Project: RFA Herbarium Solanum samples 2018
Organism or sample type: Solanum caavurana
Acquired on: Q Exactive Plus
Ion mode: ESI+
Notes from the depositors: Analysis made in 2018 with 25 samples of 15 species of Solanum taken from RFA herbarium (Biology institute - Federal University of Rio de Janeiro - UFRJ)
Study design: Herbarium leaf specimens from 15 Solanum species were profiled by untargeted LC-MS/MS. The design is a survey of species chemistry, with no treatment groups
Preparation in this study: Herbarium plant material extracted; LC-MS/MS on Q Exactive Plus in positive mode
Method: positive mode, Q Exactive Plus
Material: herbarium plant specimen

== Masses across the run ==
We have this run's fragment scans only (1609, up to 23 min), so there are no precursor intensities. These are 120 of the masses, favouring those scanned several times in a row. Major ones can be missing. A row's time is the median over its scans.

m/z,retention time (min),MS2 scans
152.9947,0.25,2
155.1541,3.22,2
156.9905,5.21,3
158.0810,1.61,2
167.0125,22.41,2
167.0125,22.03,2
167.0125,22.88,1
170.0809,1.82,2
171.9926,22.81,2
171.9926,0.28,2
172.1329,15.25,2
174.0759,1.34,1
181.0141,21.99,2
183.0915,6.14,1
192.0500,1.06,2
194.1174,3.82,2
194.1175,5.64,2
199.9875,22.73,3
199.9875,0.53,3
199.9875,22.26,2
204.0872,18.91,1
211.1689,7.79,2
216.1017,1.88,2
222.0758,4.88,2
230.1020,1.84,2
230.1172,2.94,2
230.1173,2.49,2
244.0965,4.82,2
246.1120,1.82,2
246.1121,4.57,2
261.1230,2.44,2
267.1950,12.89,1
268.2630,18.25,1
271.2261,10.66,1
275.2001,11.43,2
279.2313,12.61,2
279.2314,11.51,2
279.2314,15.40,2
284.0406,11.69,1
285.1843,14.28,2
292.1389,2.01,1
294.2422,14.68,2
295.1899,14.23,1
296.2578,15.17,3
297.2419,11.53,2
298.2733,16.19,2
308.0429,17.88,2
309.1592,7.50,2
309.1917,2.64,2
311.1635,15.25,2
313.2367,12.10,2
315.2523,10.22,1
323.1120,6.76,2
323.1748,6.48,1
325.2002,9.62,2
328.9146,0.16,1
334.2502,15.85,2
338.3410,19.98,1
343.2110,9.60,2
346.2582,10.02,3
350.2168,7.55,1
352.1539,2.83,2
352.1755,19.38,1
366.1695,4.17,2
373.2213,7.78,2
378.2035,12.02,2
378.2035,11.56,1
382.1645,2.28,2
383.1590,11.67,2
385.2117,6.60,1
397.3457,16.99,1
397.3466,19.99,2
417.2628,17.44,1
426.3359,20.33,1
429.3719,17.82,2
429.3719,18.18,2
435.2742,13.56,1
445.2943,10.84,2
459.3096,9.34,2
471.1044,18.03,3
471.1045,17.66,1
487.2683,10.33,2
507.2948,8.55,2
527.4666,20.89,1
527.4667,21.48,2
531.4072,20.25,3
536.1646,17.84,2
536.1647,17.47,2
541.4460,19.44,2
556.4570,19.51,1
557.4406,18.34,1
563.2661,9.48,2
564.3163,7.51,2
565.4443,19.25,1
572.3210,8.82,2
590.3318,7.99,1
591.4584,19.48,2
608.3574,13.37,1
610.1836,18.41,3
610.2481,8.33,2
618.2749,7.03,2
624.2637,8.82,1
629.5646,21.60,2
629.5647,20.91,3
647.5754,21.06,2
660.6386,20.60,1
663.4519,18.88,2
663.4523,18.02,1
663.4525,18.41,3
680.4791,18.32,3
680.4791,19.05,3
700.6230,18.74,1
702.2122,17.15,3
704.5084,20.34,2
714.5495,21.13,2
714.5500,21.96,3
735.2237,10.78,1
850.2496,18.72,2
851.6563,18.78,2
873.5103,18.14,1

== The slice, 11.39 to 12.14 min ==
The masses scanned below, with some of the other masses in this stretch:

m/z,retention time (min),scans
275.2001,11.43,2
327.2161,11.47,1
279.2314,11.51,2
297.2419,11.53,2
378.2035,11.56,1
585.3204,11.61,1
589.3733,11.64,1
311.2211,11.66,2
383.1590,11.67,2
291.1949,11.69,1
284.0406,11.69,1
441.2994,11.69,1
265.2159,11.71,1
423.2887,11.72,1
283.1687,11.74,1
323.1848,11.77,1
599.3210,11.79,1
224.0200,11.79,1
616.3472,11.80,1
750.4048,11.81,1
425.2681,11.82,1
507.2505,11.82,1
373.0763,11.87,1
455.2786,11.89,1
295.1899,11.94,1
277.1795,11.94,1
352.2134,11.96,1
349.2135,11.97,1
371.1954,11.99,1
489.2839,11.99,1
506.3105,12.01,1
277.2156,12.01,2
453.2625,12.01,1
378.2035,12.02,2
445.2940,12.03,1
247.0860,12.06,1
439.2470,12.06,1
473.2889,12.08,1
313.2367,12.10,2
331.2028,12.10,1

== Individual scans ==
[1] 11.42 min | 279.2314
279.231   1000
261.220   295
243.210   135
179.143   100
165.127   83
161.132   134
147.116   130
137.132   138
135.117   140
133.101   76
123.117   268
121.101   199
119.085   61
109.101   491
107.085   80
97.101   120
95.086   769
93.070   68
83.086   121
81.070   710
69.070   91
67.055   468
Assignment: Composition C18H31O2+; not identified further. (p = 1.00). Likely class: Fatty Acyls.
Assigned peaks: 279.231 = C18H31O2+ (precursor); 261.220 = C18H29O+; 243.210 = C18H27+; 179.143 = C12H19O+; 165.127 = C11H17O+; 161.132 = C12H17+; 147.116 = C11H15+; 137.132 = C10H17+; 135.117 = C10H15+; 133.101 = C10H13+; 123.117 = C9H15+; 121.101 = C9H13+; 119.085 = C9H11+; 109.101 = C8H13+; 107.085 = C8H11+; 97.101 = C7H13+; 95.086 = C7H11+; 93.070 = C7H9+; 83.086 = C6H11+; 81.070 = C6H9+; 69.070 = C5H9+; 67.055 = C5H7+

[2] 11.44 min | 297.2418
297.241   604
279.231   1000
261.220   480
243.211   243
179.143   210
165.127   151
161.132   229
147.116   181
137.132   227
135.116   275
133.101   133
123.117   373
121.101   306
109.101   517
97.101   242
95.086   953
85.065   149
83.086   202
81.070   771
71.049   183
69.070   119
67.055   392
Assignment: Composition C18H33O3+; not identified further. (p = 1.00).
Assigned peaks: 297.241 = C18H33O3+ (precursor); 279.231 = C18H31O2+; 261.220 = C18H29O+; 243.211 = C18H27+; 179.143 = C12H19O+; 165.127 = C11H17O+; 161.132 = C12H17+; 147.116 = C11H15+; 137.132 = C10H17+; 135.116 = C10H15+; 133.101 = C10H13+; 123.117 = C9H15+; 121.101 = C9H13+; 109.101 = C8H13+; 97.101 = C7H13+; 95.086 = C7H11+; 85.065 = C5H9O+; 83.086 = C6H11+; 81.070 = C6H9+; 71.049 = C4H7O+; 69.070 = C5H9+; 67.055 = C5H7+

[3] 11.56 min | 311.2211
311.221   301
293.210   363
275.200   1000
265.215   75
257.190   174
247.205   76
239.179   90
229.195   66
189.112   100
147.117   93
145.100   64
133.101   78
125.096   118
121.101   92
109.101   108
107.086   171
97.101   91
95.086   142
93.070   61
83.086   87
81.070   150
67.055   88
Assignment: Composition C18H31O4+; not identified further. (p = 1.00).
Assigned peaks: 311.221 = C18H31O4+ (precursor); 293.210 = C18H29O3+; 275.200 = C18H27O2+; 265.215 = C17H29O2+; 257.190 = C18H25O+; 247.205 = C17H27O+; 239.179 = C18H23+; 229.195 = C17H25+; 189.112 = C9H17O4+; 147.117 = C11H15+; 145.100 = C11H13+; 133.101 = C10H13+; 125.096 = C8H13O+; 121.101 = C9H13+; 109.101 = C8H13+; 107.086 = C8H11+; 97.101 = C7H13+; 95.086 = C7H11+; 93.070 = C7H9+; 83.086 = C6H11+; 81.070 = C6H9+; 67.055 = C5H7+

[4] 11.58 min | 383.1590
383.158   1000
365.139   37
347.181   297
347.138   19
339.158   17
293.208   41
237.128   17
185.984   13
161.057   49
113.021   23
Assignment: Tentative composition C18H29ClNaO5+. A better scan would help confirm this.

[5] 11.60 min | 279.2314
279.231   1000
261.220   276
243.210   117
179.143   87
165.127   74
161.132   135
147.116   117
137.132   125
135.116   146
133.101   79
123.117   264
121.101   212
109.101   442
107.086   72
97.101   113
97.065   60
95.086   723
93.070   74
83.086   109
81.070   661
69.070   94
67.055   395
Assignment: Composition C18H31O2+; not identified further. (p = 1.00). Likely class: Fatty Acyls.
Assigned peaks: 279.231 = C18H31O2+ (precursor); 261.220 = C18H29O+; 243.210 = C18H27+; 179.143 = C12H19O+; 165.127 = C11H17O+; 161.132 = C12H17+; 147.116 = C11H15+; 137.132 = C10H17+; 135.116 = C10H15+; 133.101 = C10H13+; 123.117 = C9H15+; 121.101 = C9H13+; 109.101 = C8H13+; 107.086 = C8H11+; 97.101 = C7H13+; 97.065 = C6H9O+; 95.086 = C7H11+; 93.070 = C7H9+; 83.086 = C6H11+; 81.070 = C6H9+; 69.070 = C5H9+; 67.055 = C5H7+

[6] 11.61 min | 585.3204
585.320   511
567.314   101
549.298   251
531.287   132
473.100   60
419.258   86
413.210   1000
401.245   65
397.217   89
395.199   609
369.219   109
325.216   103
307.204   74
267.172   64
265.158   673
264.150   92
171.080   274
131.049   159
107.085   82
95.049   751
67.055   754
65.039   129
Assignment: By mass alone: 107.085 C8H11+, 95.049 C6H7O+.

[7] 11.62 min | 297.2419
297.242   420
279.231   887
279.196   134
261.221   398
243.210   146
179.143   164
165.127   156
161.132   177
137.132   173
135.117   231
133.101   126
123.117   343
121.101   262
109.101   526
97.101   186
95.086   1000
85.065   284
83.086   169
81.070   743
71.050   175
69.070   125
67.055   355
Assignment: Composition C18H33O3+; not identified further. (p = 1.00).
Assigned peaks: 297.242 = C18H33O3+ (precursor); 279.231 = C18H31O2+; 261.221 = C18H29O+; 243.210 = C18H27+; 179.143 = C12H19O+; 165.127 = C11H17O+; 161.132 = C12H17+; 137.132 = C10H17+; 135.117 = C10H15+; 133.101 = C10H13+; 123.117 = C9H15+; 121.101 = C9H13+; 109.101 = C8H13+; 97.101 = C7H13+; 95.086 = C7H11+; 85.065 = C5H9O+; 83.086 = C6H11+; 81.070 = C6H9+; 71.050 = C4H7O+; 69.070 = C5H9+; 67.055 = C5H7+

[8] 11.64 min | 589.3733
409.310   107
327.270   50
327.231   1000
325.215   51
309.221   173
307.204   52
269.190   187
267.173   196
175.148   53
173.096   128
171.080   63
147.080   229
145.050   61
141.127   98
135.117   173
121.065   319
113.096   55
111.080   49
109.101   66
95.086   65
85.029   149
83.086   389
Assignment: Candidate ion formulas, none certain: C34H53O8+, score 0.56. Top candidate: [M+H]+ of C34H52O8. Assuming C34H53O8+: assigned product ions: 409.310 C28H41O2+, 327.231 C22H31O2+, 309.221 C22H29O+, 307.204 C22H27O+, 269.190 C19H25O+, 267.173 C19H23O+, 175.148 C13H19+, 173.096 C12H13O+, 171.080 C12H11O+, 147.080 C10H11O+, 145.050 C6H9O4+, 141.127 C9H17O+, 135.117 C10H15+, 121.065 C8H9O+, 113.096 C7H13O+, 111.080 C7H11O+, 109.101 C8H13+, 95.086 C7H11+, 85.029 C4H5O2+, 83.086 C6H11+. Mass differences fit C6H12O6 to 409.310.

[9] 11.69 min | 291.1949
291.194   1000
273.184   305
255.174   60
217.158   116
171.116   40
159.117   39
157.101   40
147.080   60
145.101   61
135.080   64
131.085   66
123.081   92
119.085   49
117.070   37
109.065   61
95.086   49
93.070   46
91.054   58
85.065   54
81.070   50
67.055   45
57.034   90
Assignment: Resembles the [M+H-2H2O]+ spectrum of FA 18:2;O3 (m/z 293.2111); the precursor differs by -H2. That gives C18H27O3+. The formula is firmer than the structure.
Assigned peaks: 291.194 = C18H27O3+ (precursor); 273.184 = C18H25O2+; 255.174 = C18H23O+; 171.116 = C13H15+; 159.117 = C12H15+; 157.101 = C12H13+; 147.080 = C10H11O+; 145.101 = C11H13+; 135.080 = C9H11O+; 131.085 = C10H11+; 123.081 = C8H11O+; 119.085 = C9H11+; 117.070 = C9H9+; 109.065 = C7H9O+; 95.086 = C7H11+; 93.070 = C7H9+; 91.054 = C7H7+; 81.070 = C6H9+; 67.055 = C5H7+

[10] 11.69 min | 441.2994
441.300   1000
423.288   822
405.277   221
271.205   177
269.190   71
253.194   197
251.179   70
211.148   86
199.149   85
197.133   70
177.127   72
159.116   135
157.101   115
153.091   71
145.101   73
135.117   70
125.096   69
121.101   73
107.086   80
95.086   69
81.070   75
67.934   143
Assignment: C28H41O4+; most likely C28H40O4 as [M+H]+. No structure assigned. (p = 0.74). Likely class: Steroids and steroid derivatives.
Chance of each structure: CC1=C(CO)C(=O)OC(C(C)C2CCC3C4CC=C5CCCC(=O)C5(C)C4CCC23C)C1 as [M+H]+ (in silico) (0.08); Sominone, CC1=C(CO)C(=O)OC(C(C)C2CCC3C4CC=C5CC(O)CC(O)C5(C)C4CCC23C)C1 as [M+H-H2O]+ (0.07); other (0.85)
Assigned peaks: 441.300 = C28H41O4+ (precursor); 423.288 = C28H39O3+; 271.205 = C19H27O+; 269.190 = C19H25O+; 253.194 = C19H25+; 251.179 = C19H23+; 211.148 = C16H19+; 199.149 = C15H19+; 197.133 = C15H17+; 177.127 = C12H17O+; 159.116 = C12H15+; 157.101 = C12H13+; 153.091 = C9H13O2+; 145.101 = C11H13+; 135.117 = C10H15+; 125.096 = C8H13O+; 121.101 = C9H13+; 107.086 = C8H11+; 95.086 = C7H11+; 81.070 = C6H9+

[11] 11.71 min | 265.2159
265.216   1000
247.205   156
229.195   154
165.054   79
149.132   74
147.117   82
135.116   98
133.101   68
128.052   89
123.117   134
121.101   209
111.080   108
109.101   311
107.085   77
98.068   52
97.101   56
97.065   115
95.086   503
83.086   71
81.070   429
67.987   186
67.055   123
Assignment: Composition C17H29O2+; not identified further. (p = 1.00). Likely class: Fatty Acyls.
Assigned peaks: 265.216 = C17H29O2+ (precursor); 247.205 = C17H27O+; 229.195 = C17H25+; 149.132 = C11H17+; 147.117 = C11H15+; 135.116 = C10H15+; 133.101 = C10H13+; 123.117 = C9H15+; 121.101 = C9H13+; 111.080 = C7H11O+; 109.101 = C8H13+; 107.085 = C8H11+; 97.101 = C7H13+; 97.065 = C6H9O+; 95.086 = C7H11+; 83.086 = C6H11+; 81.070 = C6H9+; 67.055 = C5H7+

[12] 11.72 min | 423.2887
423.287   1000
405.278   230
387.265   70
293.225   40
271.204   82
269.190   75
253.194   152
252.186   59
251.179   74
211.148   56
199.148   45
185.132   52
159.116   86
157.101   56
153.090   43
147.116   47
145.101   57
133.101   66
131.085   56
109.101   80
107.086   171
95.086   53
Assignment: Composition C28H39O3+; not identified further. (p = 0.97).
Assigned peaks: 423.287 = C28H39O3+ (precursor); 405.278 = C28H37O2+; 293.225 = C22H29+; 271.204 = C19H27O+; 269.190 = C19H25O+; 253.194 = C19H25+; 251.179 = C19H23+; 211.148 = C16H19+; 199.148 = C15H19+; 185.132 = C14H17+; 159.116 = C12H15+; 157.101 = C12H13+; 153.090 = C9H13O2+; 147.116 = C11H15+; 145.101 = C11H13+; 133.101 = C10H13+; 131.085 = C10H11+; 109.101 = C8H13+; 107.086 = C8H11+; 95.086 = C7H11+

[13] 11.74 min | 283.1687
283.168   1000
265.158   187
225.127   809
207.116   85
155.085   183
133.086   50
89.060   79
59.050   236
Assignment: Tentative composition C19H23O2+. (p = 0.70).
Assigned peaks: 283.168 = C19H23O2+ (precursor); 265.158 = C19H21O+; 225.127 = C16H17O+; 207.116 = C16H15+; 155.085 = C12H11+; 59.050 = C3H7O+

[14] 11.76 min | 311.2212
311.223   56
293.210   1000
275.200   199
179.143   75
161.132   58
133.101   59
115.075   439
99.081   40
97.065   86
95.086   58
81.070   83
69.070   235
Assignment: Composition C18H31O4+; not identified further. (p = 1.00).
Assigned peaks: 311.223 = C18H31O4+ (precursor); 293.210 = C18H29O3+; 275.200 = C18H27O2+; 179.143 = C12H19O+; 161.132 = C12H17+; 133.101 = C10H13+; 115.075 = C6H11O2+; 99.081 = C6H11O+; 97.065 = C6H9O+; 95.086 = C7H11+; 81.070 = C6H9+; 69.070 = C5H9+

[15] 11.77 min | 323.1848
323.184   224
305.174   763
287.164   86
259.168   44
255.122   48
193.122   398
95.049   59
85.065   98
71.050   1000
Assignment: Composition C18H27O5+; not identified further. (p = 1.00).
Assigned peaks: 323.184 = C18H27O5+ (precursor); 305.174 = C18H25O4+; 287.164 = C18H23O3+; 255.122 = C13H19O5+; 193.122 = C12H17O2+; 95.049 = C6H7O+; 85.065 = C5H9O+; 71.050 = C4H7O+

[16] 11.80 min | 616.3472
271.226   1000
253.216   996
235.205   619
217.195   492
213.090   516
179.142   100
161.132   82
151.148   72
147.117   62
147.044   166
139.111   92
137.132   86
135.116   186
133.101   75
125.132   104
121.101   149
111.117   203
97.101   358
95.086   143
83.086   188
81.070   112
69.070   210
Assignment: Candidate ion formulas, none certain: C34H50NO9+, score 0.77. Assuming C34H50NO9+: fragments: 271.226 C16H31O3+, 253.216 C16H29O2+, 235.205 C16H27O+, 217.195 C16H25+, 213.090 C14H13O2+, 179.142 C12H19O+, 161.132 C12H17+, 151.148 C11H19+, 147.117 C11H15+, 147.044 C9H7O2+, 139.111 C9H15O+, 137.132 C10H17+, 135.116 C10H15+, 133.101 C10H13+, 125.132 C9H17+, 121.101 C9H13+, 111.117 C8H15+, 97.101 C7H13+, 95.086 C7H11+, 83.086 C6H11+, 81.070 C6H9+, 69.070 C5H9+.

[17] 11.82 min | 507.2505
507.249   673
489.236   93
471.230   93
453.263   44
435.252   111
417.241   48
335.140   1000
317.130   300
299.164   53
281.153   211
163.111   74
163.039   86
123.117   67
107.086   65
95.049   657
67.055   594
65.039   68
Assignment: By mass alone: 163.111 C11H15O+, 123.117 C9H15+, 107.086 C8H11+, 95.049 C6H7O+.

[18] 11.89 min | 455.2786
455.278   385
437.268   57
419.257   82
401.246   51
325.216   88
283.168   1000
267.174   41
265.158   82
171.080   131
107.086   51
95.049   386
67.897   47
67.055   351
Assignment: C28H39O5+; most likely C28H38O5 as [M+H]+. No structure assigned. (p = 0.92). Likely class: Steroids and steroid derivatives.
Assigned peaks: 455.278 = C28H39O5+ (precursor); 437.268 = C28H37O4+; 419.257 = C28H35O3+; 325.216 = C22H29O2+; 283.168 = C19H23O2+; 267.174 = C19H23O+; 265.158 = C19H21O+; 171.080 = C12H11O+; 107.086 = C8H11+; 95.049 = C6H7O+; 67.055 = C5H7+

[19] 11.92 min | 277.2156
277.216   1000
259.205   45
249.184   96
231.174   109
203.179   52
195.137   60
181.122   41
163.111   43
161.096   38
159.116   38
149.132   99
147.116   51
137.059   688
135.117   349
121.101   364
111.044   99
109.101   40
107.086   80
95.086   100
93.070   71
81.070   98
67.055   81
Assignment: Composition C18H29O2+; not identified further. (p = 1.00).
Assigned peaks: 277.216 = C18H29O2+ (precursor); 259.205 = C18H27O+; 249.184 = C16H25O2+; 231.174 = C16H23O+; 203.179 = C15H23+; 195.137 = C12H19O2+; 181.122 = C11H17O2+; 163.111 = C11H15O+; 161.096 = C11H13O+; 159.116 = C12H15+; 149.132 = C11H17+; 147.116 = C11H15+; 137.059 = C8H9O2+; 135.117 = C10H15+; 121.101 = C9H13+; 111.044 = C6H7O2+; 109.101 = C8H13+; 107.086 = C8H11+; 95.086 = C7H11+; 93.070 = C7H9+; 81.070 = C6H9+; 67.055 = C5H7+

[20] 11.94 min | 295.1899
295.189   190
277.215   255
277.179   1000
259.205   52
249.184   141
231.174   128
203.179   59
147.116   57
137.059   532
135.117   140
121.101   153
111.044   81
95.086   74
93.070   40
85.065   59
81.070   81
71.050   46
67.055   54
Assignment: C17H27O4+; most likely C17H26O4 as [M+H]+. No structure assigned. (p = 0.82).
Assigned peaks: 295.189 = C17H27O4+ (precursor); 277.179 = C17H25O3+; 249.184 = C16H25O2+; 231.174 = C16H23O+; 203.179 = C15H23+; 147.116 = C11H15+; 137.059 = C8H9O2+; 135.117 = C10H15+; 121.101 = C9H13+; 111.044 = C6H7O2+; 95.086 = C7H11+; 93.070 = C7H9+; 85.065 = C5H9O+; 81.070 = C6H9+; 71.050 = C4H7O+; 67.055 = C5H7+

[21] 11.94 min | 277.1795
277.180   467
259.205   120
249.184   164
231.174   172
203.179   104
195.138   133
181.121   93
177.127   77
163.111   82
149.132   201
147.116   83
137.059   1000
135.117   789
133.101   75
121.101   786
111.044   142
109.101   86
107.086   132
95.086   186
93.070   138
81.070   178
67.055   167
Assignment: Appears at about the same time as scan 20, and together they fit one molecule, C17H26O4, as [M+H]+ there and [M+H-H2O]+ here. That would make the ion C17H25O3+.
Assigned peaks: 277.180 = C17H25O3+ (precursor); 249.184 = C16H25O2+; 231.174 = C16H23O+; 203.179 = C15H23+; 195.138 = C12H19O2+; 181.121 = C11H17O2+; 177.127 = C12H17O+; 163.111 = C11H15O+; 149.132 = C11H17+; 147.116 = C11H15+; 137.059 = C8H9O2+; 135.117 = C10H15+; 133.101 = C10H13+; 121.101 = C9H13+; 111.044 = C6H7O2+; 109.101 = C8H13+; 107.086 = C8H11+; 95.086 = C7H11+; 93.070 = C7H9+; 81.070 = C6H9+; 67.055 = C5H7+

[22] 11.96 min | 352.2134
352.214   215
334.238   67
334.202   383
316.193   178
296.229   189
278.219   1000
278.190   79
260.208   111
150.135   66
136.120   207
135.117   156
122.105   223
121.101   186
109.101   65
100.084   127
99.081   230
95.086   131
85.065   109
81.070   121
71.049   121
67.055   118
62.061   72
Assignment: Mass differences fit H2O to 334.202, 2 H2O to 316.193. By mass alone: 135.117 C10H15+, 121.101 C9H13+, 109.101 C8H13+, 99.081 C6H11O+, 95.086 C7H11+, 85.065 C5H9O+, 81.070 C6H9+, 71.049 C4H7O+.

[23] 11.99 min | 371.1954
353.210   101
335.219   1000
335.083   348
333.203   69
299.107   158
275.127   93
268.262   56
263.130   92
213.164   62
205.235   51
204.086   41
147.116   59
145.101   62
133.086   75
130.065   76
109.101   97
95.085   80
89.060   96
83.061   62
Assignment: Mass differences fit HCl to 335.219. By mass alone: 147.116 C11H15+, 145.101 C11H13+, 133.086 C6H13O3+, 130.065 C9H8N+, 109.101 C8H13+, 95.085 C7H11+, 89.060 C4H9O2+, 83.061 C4H7N2+.

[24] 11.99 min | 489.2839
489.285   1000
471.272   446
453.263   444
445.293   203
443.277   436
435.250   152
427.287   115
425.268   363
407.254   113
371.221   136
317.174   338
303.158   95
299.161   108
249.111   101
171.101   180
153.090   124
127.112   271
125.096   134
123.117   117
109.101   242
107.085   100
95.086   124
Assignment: Composition C28H41O7+; not identified further. (p = 0.98). Likely class: Steroids and steroid derivatives.
Assigned peaks: 489.285 = C28H41O7+ (precursor); 471.272 = C28H39O6+; 453.263 = C28H37O5+; 445.293 = C27H41O5+; 425.268 = C27H37O4+; 371.221 = C23H31O4+; 317.174 = C19H25O4+; 303.158 = C18H23O4+; 249.111 = C14H17O4+; 171.101 = C9H15O3+; 153.090 = C9H13O2+; 127.112 = C8H15O+; 125.096 = C8H13O+; 123.117 = C9H15+; 109.101 = C8H13+; 107.085 = C8H11+; 95.086 = C7H11+

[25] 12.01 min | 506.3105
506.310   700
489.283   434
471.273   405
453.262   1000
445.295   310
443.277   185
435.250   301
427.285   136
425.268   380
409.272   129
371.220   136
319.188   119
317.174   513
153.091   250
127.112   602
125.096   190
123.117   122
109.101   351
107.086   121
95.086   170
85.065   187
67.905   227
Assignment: C28H44NO7+; most likely C28H40O7 as [M+NH4]+. No structure assigned. (p = 0.96). Likely class: Steroids and steroid derivatives.
Assigned peaks: 506.310 = C28H44NO7+ (precursor); 489.283 = C28H41O7+; 471.273 = C28H39O6+; 453.262 = C28H37O5+; 445.295 = C27H41O5+; 443.277 = C27H39O5+; 425.268 = C27H37O4+; 409.272 = C27H37O3+; 317.174 = C19H25O4+; 153.091 = C9H13O2+; 127.112 = C8H15O+; 125.096 = C8H13O+; 123.117 = C9H15+; 109.101 = C8H13+; 107.086 = C8H11+; 95.086 = C7H11+; 85.065 = C5H9O+

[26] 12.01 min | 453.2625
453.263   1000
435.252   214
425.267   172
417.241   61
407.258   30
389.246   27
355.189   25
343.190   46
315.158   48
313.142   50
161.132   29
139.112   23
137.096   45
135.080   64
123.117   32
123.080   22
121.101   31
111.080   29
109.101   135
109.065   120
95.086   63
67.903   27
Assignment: Comes out with scan 25, and together they fit one molecule, C28H40O7, as [M+NH4]+ there and [M+H-2H2O]+ here. The ion is then C28H37O5+.
Assigned peaks: 453.263 = C28H37O5+ (precursor); 435.252 = C28H35O4+; 425.267 = C27H37O4+; 417.241 = C28H33O3+; 407.258 = C27H35O3+; 389.246 = C27H33O2+; 355.189 = C22H27O4+; 343.190 = C21H27O4+; 315.158 = C19H23O4+; 313.142 = C19H21O4+; 161.132 = C12H17+; 139.112 = C9H15O+; 137.096 = C9H13O+; 135.080 = C9H11O+; 123.117 = C9H15+; 123.080 = C8H11O+; 121.101 = C9H13+; 111.080 = C7H11O+; 109.101 = C8H13+; 109.065 = C7H9O+; 95.086 = C7H11+

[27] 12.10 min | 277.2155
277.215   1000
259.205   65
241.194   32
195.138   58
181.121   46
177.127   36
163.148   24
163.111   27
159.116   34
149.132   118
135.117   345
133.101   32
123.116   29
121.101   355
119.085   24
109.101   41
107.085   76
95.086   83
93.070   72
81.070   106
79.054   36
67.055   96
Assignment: Composition C18H29O2+; not identified further. (p = 1.00). Likely class: Fatty Acyls.
Assigned peaks: 277.215 = C18H29O2+ (precursor); 259.205 = C18H27O+; 241.194 = C18H25+; 195.138 = C12H19O2+; 181.121 = C11H17O2+; 177.127 = C12H17O+; 163.148 = C12H19+; 163.111 = C11H15O+; 159.116 = C12H15+; 149.132 = C11H17+; 135.117 = C10H15+; 133.101 = C10H13+; 123.116 = C9H15+; 121.101 = C9H13+; 119.085 = C9H11+; 109.101 = C8H13+; 107.085 = C8H11+; 95.086 = C7H11+; 93.070 = C7H9+; 81.070 = C6H9+; 79.054 = C6H7+; 67.055 = C5H7+

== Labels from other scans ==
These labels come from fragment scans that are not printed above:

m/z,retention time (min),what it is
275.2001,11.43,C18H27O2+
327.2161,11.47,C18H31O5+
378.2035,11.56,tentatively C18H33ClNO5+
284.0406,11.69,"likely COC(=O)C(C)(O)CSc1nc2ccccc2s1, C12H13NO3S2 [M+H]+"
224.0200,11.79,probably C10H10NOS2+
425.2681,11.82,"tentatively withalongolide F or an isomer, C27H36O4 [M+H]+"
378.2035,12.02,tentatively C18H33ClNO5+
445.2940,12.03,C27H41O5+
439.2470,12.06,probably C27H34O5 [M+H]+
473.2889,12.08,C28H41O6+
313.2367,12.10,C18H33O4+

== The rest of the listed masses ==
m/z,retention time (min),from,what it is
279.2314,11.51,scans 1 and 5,C18H31O2+
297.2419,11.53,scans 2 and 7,C18H33O3+
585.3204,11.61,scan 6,unlabelled
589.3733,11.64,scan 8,unlabelled
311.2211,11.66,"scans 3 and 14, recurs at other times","C18H31O4+ (perhaps background, or a peak's tail)"
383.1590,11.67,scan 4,tentatively C18H29ClNaO5+
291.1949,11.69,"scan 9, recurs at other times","C18H27O3+ (perhaps background, or a peak's tail)"
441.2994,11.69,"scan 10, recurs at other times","probably C28H40O4 [M+H]+ (perhaps background, or a peak's tail)"
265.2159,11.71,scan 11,C17H29O2+
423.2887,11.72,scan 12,C28H39O3+
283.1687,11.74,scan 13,tentatively C19H23O2+
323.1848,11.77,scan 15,C18H27O5+
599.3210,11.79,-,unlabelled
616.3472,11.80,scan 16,unlabelled
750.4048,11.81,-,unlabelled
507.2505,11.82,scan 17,unlabelled
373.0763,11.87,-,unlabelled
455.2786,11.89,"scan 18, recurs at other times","probably C28H38O5 [M+H]+ (perhaps background, or a peak's tail)"
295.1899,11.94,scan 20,probably C17H26O4 [M+H]+
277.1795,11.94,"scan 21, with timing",probably [M+H-H2O]+ of the molecule that gives 295.1899 (C17H26O4)
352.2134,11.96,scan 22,unlabelled
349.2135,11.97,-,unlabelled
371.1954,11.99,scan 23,unlabelled
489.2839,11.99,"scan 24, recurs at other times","C28H41O7+ (perhaps background, or a peak's tail)"
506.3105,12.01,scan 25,probably C28H40O7 [M+NH4]+
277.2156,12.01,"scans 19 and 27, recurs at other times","C18H29O2+ (perhaps background, or a peak's tail)"
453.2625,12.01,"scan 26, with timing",probably [M+H-2H2O]+ of the molecule that gives 506.3105 (C28H40O7)
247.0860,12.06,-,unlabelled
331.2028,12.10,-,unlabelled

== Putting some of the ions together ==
- At 11.94 min, 2 masses probably come from one molecule, C17H26O4: 295.1899 [M+H]+ and 277.1795 [M+H-H2O]+.
- At 12.01 min, 2 masses probably come from one molecule, C28H40O7: 506.3105 [M+NH4]+ and 453.2625 [M+H-2H2O]+.